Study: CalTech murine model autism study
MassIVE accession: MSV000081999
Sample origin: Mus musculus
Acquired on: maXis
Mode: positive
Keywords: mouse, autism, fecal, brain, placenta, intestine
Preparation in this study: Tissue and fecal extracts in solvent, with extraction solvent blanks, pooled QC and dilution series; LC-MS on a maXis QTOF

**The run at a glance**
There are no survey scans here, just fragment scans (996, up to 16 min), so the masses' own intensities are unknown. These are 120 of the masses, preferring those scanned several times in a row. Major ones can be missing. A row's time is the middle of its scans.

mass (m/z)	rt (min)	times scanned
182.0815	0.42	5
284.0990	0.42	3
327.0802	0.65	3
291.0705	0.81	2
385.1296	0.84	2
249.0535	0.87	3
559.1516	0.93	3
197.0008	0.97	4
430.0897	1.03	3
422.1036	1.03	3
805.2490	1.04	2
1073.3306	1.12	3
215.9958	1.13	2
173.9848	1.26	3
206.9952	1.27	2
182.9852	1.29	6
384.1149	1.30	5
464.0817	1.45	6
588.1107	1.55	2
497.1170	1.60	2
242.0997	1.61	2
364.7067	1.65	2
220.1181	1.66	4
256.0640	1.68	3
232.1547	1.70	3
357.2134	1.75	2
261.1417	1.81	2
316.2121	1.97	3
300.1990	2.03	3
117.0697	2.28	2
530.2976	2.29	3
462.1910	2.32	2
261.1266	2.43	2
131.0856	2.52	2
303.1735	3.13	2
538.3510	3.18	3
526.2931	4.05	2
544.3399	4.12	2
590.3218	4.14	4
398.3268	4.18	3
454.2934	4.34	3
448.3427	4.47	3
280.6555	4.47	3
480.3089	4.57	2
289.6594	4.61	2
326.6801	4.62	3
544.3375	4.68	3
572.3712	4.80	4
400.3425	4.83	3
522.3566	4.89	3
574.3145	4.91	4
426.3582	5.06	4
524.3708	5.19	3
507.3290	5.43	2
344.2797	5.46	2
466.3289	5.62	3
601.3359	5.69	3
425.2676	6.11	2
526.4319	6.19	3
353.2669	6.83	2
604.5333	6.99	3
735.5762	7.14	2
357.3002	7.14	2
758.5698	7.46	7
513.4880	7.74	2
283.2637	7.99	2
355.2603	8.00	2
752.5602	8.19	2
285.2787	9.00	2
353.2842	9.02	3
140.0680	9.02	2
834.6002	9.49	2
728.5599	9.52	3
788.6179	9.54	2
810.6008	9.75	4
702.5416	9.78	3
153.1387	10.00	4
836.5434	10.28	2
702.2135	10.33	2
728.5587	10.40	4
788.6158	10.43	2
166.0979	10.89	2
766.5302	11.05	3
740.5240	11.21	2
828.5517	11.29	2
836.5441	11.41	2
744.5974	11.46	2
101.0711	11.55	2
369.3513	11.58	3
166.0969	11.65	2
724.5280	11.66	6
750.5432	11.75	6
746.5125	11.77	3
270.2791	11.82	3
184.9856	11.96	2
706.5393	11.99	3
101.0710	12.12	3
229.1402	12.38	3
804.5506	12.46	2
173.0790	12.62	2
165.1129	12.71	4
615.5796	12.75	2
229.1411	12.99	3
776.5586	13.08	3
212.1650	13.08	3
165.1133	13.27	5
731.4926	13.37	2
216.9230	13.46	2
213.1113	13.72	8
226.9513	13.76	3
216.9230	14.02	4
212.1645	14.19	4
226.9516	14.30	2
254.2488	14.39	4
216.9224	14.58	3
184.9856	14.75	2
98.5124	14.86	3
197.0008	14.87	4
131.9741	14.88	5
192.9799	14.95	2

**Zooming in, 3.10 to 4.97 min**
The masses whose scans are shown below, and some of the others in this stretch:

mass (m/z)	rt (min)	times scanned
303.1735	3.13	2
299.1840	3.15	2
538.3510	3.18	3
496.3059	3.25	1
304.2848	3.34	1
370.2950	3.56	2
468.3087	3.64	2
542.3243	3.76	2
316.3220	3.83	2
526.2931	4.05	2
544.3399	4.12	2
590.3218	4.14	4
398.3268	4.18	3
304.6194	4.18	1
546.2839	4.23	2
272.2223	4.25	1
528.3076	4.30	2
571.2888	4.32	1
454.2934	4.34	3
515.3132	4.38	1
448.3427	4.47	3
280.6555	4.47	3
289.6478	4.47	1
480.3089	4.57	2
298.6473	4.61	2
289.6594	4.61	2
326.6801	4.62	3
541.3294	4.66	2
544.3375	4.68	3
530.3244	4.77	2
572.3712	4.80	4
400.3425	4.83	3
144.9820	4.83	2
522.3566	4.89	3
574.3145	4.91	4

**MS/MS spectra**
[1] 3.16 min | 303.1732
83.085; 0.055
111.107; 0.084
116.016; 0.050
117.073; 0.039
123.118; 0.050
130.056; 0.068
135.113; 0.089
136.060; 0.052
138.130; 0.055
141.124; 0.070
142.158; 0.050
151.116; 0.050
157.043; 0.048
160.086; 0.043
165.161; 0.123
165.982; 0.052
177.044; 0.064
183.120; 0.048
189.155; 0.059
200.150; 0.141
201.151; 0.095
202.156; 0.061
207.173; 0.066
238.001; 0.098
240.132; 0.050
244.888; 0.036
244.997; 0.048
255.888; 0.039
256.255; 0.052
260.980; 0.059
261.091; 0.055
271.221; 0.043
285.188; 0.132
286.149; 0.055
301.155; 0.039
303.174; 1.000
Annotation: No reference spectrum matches. Formula: undetermined. By mass alone: 135.113 C5H15N2O2+.

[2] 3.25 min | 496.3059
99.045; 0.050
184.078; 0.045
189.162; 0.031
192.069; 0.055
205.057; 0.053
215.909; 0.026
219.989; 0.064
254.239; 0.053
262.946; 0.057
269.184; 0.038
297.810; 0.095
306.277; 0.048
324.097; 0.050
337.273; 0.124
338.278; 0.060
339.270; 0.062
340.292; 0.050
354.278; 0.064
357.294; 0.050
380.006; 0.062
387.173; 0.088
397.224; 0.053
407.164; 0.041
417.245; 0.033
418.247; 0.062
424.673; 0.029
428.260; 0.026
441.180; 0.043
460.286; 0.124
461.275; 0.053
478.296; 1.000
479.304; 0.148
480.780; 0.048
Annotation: Ion C30H42NO5+, likely [M+H]+ of C30H41NO5; structure open. (p = 0.75).
Structure candidates for C30H41NO5 [M+H]+, most likely first: zoanthamine, CC1=CC(=O)C2C(C)C(=O)C3C(C)(CC45OC(=O)CC3(C)C4(C)CCC34CC(C)CC(CN35)O4)C2C1: 0.38; none of these: 0.62
Peak assignments: 337.273 = C21H37O3+; 354.278 = C24H36NO+; 478.296 = C30H40NO4+; 479.304 = C30H41NO4+•

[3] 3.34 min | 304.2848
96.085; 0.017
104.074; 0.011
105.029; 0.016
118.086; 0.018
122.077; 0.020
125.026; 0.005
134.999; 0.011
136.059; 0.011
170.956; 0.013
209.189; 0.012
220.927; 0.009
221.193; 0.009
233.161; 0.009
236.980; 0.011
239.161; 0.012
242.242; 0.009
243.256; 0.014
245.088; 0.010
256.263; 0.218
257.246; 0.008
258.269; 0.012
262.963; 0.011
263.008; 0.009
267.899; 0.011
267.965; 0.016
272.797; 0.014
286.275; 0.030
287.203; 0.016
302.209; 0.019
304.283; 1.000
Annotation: Composition C17H38NO3+; not identified further. (p = 0.98).
Peak assignments: 118.086 = C5H12NO2+; 209.189 = C14H25O+; 256.263 = C16H34NO+; 304.283 = precursor

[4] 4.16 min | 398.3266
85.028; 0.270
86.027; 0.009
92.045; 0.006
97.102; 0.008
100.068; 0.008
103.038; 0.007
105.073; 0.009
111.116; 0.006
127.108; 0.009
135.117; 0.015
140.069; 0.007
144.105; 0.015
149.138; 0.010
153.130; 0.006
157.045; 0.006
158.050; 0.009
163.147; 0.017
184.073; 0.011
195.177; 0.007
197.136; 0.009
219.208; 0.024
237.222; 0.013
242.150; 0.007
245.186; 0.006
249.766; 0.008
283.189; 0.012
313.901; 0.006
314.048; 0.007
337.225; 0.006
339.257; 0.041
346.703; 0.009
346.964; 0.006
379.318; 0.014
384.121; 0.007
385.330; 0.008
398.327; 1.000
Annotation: Composition C23H44NO4+; not identified further. (p = 0.99).
Peak assignments: 85.028 = C4H5O2+; 135.117 = C10H15+; 237.222 = C16H29O+; 283.189 = C16H27O4+; 398.327 = precursor

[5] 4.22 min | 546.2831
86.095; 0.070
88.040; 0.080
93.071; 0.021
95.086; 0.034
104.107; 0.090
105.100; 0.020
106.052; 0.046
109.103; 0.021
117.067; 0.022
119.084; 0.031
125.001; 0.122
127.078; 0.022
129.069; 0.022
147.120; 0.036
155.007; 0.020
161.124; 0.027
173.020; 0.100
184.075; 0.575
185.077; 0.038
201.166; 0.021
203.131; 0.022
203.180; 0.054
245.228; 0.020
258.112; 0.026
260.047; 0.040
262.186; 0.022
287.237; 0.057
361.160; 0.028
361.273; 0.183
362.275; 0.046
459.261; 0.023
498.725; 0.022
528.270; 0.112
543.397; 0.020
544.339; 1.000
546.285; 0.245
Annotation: Composition C26H45NO9P+; not identified further.

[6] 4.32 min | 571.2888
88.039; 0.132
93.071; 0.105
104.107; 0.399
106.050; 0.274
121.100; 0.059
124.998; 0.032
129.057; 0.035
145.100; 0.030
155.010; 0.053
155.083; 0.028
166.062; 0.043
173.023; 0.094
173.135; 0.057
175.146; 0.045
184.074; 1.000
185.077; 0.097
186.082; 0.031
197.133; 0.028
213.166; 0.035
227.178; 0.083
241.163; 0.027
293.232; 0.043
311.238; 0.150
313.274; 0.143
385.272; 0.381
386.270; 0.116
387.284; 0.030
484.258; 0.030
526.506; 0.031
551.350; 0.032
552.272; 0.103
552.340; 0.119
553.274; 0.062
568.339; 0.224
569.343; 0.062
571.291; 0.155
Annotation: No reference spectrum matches. Formula: undetermined. By mass alone: 106.050 C3H8NO3+, 104.107 C5H14NO+, 88.039 C3H6NO2+. Possible markers: 104.107 (choline).

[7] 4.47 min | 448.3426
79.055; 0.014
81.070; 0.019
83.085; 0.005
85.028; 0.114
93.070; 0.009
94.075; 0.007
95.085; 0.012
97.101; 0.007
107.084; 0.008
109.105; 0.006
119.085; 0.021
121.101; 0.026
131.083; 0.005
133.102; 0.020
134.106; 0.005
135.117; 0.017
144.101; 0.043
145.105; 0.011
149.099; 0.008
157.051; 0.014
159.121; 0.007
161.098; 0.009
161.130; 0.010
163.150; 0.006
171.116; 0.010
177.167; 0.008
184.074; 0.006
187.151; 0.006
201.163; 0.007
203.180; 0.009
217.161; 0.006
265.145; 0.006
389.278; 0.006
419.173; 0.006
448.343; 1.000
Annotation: Composition C27H46NO4+; not identified further. (p = 1.00).
Peak assignments: 79.055 = C6H7+; 81.070 = C6H9+; 83.085 = C6H11+; 85.028 = C4H5O2+; 93.070 = C7H9+; 95.085 = C7H11+; 97.101 = C7H13+; 119.085 = C9H11+; 121.101 = C9H13+; 135.117 = C10H15+; 144.101 = C7H14NO2+; 157.051 = C10H7NO+•; 171.116 = C13H15+; 201.163 = C15H21+; 203.180 = C15H23+; 448.343 = precursor

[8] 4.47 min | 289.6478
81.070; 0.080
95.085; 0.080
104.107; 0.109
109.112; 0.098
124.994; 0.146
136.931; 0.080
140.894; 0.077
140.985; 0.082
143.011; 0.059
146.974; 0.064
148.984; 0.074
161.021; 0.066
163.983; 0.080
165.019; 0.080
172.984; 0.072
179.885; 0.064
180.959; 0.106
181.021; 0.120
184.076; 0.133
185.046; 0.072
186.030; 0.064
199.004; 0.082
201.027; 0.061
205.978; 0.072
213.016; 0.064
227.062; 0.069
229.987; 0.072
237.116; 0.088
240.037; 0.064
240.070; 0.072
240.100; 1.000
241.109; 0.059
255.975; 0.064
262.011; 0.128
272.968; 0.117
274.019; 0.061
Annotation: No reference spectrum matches. Formula: undetermined. By mass alone: 81.070 C6H9+.

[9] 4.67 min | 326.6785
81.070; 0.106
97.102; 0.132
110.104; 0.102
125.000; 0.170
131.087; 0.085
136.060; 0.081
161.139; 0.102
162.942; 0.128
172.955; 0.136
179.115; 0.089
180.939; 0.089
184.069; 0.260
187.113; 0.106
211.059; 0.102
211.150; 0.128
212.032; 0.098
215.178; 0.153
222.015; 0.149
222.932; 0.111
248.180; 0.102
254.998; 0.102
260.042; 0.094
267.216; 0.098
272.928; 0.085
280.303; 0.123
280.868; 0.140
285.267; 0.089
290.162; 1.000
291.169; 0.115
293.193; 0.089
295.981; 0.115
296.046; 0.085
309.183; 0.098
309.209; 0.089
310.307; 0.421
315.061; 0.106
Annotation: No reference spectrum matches. Formula: undetermined. By mass alone: 81.070 C6H9+.

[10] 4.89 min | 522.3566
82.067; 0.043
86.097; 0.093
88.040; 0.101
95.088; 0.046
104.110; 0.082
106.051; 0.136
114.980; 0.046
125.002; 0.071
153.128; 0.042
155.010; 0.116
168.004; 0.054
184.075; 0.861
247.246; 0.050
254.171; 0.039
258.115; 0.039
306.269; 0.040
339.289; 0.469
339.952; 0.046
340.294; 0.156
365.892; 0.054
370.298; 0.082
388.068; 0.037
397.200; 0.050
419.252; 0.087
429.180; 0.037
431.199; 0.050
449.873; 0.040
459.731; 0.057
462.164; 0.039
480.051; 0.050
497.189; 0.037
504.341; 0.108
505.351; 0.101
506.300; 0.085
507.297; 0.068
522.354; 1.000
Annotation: Composition C26H53NO7P+; not identified further. (p = 0.99).
Peak assignments: 86.097 = C5H12N+; 106.051 = C3H8NO3+; 153.128 = C10H17O+; 155.010 = C3H8O5P+; 184.075 = C12H10NO+; 339.289 = C21H39O3+; 522.354 = precursor

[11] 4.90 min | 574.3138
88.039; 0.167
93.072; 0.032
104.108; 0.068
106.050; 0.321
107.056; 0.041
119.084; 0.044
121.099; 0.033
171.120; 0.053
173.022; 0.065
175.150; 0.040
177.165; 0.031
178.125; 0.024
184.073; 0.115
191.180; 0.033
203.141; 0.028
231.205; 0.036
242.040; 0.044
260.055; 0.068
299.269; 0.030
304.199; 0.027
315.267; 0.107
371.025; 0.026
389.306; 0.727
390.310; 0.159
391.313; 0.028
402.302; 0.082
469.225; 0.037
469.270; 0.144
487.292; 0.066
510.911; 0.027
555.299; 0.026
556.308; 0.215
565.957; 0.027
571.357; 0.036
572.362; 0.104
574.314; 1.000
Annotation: [M+H]+ of LPS 22:4, C28H48NO9P. (p = 0.90).
Peak assignments: 88.039 = C3H6NO2+; 106.050 = C3H8NO3+; 184.073 = C5H15NO4P+; 191.180 = C14H23+; 260.055 = C13H10NO5+; 315.267 = C22H35O+; 389.306 = C25H41O3+; 469.270 = C25H42O6P+; 574.314 = precursor

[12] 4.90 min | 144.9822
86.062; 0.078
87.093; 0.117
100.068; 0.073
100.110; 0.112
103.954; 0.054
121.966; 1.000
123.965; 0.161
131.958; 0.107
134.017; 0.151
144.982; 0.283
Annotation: Reads as inorganic or metal-containing ion. This scan alone may not settle the call. (p = 0.78)

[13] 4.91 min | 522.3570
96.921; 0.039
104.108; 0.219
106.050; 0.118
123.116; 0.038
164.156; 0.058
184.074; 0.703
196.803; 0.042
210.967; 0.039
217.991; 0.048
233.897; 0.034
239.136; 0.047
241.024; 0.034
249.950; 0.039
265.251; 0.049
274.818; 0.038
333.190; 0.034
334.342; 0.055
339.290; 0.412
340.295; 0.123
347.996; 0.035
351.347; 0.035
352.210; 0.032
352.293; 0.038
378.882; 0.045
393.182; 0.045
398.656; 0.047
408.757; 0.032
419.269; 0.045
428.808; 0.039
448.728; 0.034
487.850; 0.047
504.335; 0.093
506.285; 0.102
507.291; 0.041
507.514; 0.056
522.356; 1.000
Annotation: Level 3: LPC 18:1 | C26H52NO7P | [M+H]+.
Peak assignments: 104.108 = C5H14NO+; 106.050 = C3H8NO3+; 123.116 = C9H15+; 184.074 = C5H15NO4P+; 339.290 = C21H39O3+; 419.269 = C25H40O3P+; 522.356 = precursor

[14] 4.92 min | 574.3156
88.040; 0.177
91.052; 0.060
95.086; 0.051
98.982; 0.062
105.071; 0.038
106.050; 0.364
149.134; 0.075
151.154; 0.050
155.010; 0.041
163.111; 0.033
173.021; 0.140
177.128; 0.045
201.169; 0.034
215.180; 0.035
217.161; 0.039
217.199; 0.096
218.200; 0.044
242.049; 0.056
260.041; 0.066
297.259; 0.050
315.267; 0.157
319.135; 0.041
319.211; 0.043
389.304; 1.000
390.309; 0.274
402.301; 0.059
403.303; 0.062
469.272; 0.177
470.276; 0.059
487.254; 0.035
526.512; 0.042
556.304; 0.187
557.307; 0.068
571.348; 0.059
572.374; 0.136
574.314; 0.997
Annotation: [M+H]+ of LPS 22:4, C28H48NO9P. (p = 0.90).
Peak assignments: 88.040 = C3H6NO2+; 95.086 = C7H11+; 106.050 = C3H8NO3+; 155.010 = C3H8O5P+; 173.021 = C3H10O6P+; 177.128 = C12H17O+; 319.211 = C16H31O6+; 389.304 = C25H41O3+; 402.301 = C25H40NO3+; 469.272 = C25H42O6P+; 556.304 = C28H47NO8P+; 574.314 = precursor

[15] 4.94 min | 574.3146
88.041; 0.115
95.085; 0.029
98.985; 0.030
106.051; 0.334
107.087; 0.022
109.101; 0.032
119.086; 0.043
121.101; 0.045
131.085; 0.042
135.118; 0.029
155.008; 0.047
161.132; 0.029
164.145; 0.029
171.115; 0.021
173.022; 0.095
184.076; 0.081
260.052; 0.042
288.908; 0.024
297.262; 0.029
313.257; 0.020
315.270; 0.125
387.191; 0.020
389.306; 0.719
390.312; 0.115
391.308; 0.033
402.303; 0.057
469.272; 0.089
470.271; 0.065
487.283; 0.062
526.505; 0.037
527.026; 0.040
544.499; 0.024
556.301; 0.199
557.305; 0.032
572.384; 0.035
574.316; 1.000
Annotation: [M+H]+ of LPS 22:4, C28H48NO9P. (p = 0.92).
Peak assignments: 95.085 = C7H11+; 98.985 = H4O4P+; 106.051 = C3H8NO3+; 109.101 = C8H13+; 119.086 = C9H11+; 121.101 = C9H13+; 131.085 = C10H11+; 184.076 = C12H10NO+; 260.052 = C6H15NO8P+; 389.306 = C25H41O3+; 469.272 = C25H42O6P+; 487.283 = C25H44O7P+; 574.316 = precursor

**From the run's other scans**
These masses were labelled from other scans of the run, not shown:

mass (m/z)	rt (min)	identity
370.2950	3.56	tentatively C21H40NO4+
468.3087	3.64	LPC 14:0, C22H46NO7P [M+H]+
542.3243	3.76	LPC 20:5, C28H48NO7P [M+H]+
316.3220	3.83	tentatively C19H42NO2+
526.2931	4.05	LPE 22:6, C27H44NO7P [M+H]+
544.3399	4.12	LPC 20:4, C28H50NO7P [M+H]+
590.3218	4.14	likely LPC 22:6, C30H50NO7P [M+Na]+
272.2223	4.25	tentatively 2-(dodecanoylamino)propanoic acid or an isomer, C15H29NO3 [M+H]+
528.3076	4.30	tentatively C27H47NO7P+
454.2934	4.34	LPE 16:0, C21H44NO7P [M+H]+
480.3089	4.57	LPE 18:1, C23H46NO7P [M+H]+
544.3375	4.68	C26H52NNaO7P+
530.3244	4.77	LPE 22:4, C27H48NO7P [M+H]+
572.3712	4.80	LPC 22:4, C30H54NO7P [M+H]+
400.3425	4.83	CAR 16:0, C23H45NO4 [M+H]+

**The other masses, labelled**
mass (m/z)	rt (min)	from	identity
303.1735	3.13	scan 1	unassigned
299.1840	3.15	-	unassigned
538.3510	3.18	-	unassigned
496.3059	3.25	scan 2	probably C30H41NO5 [M+H]+
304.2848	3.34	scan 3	C17H38NO3+
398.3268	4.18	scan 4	C23H44NO4+
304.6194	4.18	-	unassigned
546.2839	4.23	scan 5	probably C26H45NO9P+
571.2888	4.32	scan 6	unassigned
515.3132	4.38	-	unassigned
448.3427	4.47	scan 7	C27H46NO4+
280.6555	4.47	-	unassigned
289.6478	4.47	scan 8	unassigned
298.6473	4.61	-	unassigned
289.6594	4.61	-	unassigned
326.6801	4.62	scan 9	unassigned
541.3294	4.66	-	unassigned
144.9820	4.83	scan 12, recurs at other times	probably an inorganic or metal-containing ion (perhaps background, or a peak's tail)
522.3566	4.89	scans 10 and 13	LPC 18:1, C26H52NO7P [M+H]+
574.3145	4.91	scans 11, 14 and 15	LPS 22:4, C28H48NO9P [M+H]+